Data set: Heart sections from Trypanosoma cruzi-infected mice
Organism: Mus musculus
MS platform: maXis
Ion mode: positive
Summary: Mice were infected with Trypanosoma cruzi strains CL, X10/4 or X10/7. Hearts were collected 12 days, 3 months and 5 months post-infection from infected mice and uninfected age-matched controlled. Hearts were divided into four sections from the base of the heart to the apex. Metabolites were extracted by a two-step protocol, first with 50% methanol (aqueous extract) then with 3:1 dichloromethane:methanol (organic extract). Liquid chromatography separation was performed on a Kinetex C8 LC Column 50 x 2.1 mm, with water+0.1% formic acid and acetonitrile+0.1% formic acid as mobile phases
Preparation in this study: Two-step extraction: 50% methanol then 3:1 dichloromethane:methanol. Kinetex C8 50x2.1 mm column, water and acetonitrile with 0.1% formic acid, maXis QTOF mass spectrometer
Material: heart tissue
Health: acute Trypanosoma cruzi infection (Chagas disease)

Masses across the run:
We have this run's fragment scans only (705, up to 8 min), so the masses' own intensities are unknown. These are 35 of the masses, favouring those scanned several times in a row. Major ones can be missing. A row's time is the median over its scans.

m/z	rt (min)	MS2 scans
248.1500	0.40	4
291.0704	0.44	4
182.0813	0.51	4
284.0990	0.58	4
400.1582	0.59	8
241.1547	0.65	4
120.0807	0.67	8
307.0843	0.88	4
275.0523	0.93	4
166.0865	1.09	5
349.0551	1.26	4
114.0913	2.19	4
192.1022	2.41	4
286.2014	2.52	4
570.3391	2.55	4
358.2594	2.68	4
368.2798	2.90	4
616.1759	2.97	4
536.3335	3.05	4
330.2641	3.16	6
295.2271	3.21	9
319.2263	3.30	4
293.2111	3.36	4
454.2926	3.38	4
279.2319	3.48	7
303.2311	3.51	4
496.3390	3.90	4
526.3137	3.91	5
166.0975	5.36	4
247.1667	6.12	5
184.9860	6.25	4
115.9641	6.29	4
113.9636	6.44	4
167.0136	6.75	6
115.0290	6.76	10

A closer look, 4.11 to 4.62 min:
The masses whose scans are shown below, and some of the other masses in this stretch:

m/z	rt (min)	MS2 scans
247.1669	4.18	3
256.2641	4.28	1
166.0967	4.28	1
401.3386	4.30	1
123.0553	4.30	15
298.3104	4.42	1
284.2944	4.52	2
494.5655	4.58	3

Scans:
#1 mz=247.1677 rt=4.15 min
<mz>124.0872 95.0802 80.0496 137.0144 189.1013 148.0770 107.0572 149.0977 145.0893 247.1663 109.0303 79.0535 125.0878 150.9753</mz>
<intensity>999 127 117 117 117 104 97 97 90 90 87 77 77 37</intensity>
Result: Composition C12H19N6+; not identified further. This scan alone may not settle the call.
Peak formulas, by exact mass:
m/z 79.0535 C6H7+ (C6H12N6 lost)
m/z 80.0496 C5H6N+ (C7H13N5 lost)
m/z 124.0872 C6H10N3+ (C6H9N3 lost)
m/z 247.1663 C12H19N6+ (precursor)

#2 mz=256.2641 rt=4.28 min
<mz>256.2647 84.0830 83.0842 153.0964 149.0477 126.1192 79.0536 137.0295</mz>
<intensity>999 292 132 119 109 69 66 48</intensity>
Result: Best ion formula, uncertain: C16H34NO+. This scan alone may not settle the call.

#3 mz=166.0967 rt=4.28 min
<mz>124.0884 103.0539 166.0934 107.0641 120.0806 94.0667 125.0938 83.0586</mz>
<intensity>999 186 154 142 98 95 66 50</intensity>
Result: Best ion formula, uncertain: C8H12N3O+.

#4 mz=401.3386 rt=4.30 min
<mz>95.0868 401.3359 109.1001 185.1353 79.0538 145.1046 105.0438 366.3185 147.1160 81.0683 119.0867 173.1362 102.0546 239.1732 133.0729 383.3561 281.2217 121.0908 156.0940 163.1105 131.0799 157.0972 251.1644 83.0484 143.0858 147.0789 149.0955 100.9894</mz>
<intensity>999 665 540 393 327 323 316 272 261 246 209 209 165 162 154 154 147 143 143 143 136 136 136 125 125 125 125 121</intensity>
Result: Low-mass fragments fit 143.0858 C11H11+, 131.0799 C5H11N2O2+, 102.0546 C4H8NO2+, 95.0868 C7H11+.

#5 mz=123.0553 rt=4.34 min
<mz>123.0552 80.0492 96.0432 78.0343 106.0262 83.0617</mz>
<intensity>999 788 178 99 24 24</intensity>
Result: Likely Nicotinamide, NC(=O)c1cccnc1 (C6H6N2O, [M+H]+). Likely class: Pyridines and derivatives.
Peak formulas, by exact mass:
m/z 78.0343 C5H4N+ (CH3NO lost)
m/z 80.0492 C5H6N+ (HNCO lost)
m/z 96.0432 C5H6NO+ (HCN lost)
m/z 123.0552 C6H7N2O+ (precursor)
Chance of each structure for C6H6N2O [M+H]+:
89% Nicotinamide, NC(=O)c1cccnc1
11% something else

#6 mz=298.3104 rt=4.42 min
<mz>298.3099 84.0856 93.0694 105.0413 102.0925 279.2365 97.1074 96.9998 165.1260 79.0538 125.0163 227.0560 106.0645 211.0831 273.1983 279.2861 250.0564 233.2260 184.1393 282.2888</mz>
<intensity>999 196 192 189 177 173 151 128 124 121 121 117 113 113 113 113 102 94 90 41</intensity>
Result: Composition C19H40NO+; not identified further. This scan alone may not settle the call.

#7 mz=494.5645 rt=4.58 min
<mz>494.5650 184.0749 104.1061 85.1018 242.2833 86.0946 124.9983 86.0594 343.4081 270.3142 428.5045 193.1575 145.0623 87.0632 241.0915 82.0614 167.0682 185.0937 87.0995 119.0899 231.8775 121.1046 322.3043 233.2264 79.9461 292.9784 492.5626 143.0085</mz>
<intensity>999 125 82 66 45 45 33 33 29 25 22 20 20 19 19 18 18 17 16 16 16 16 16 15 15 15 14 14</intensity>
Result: Low-mass fragments fit 104.1061 C5H14NO+, 86.0594 C4H8NO+, 85.1018 C6H13+. Often a marker: 104.1061 (choline); isomers are possible.

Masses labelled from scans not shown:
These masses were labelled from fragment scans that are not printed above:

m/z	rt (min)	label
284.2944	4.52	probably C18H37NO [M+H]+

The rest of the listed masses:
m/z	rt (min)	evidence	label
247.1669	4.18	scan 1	probably C12H19N6+
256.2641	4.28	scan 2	tentatively C16H34NO+
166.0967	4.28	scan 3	tentatively C8H12N3O+
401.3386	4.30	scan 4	unknown
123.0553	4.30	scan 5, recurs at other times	likely Nicotinamide, C6H6N2O [M+H]+ (perhaps background, or a peak's tail)
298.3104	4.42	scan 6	probably C19H40NO+
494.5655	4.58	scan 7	unknown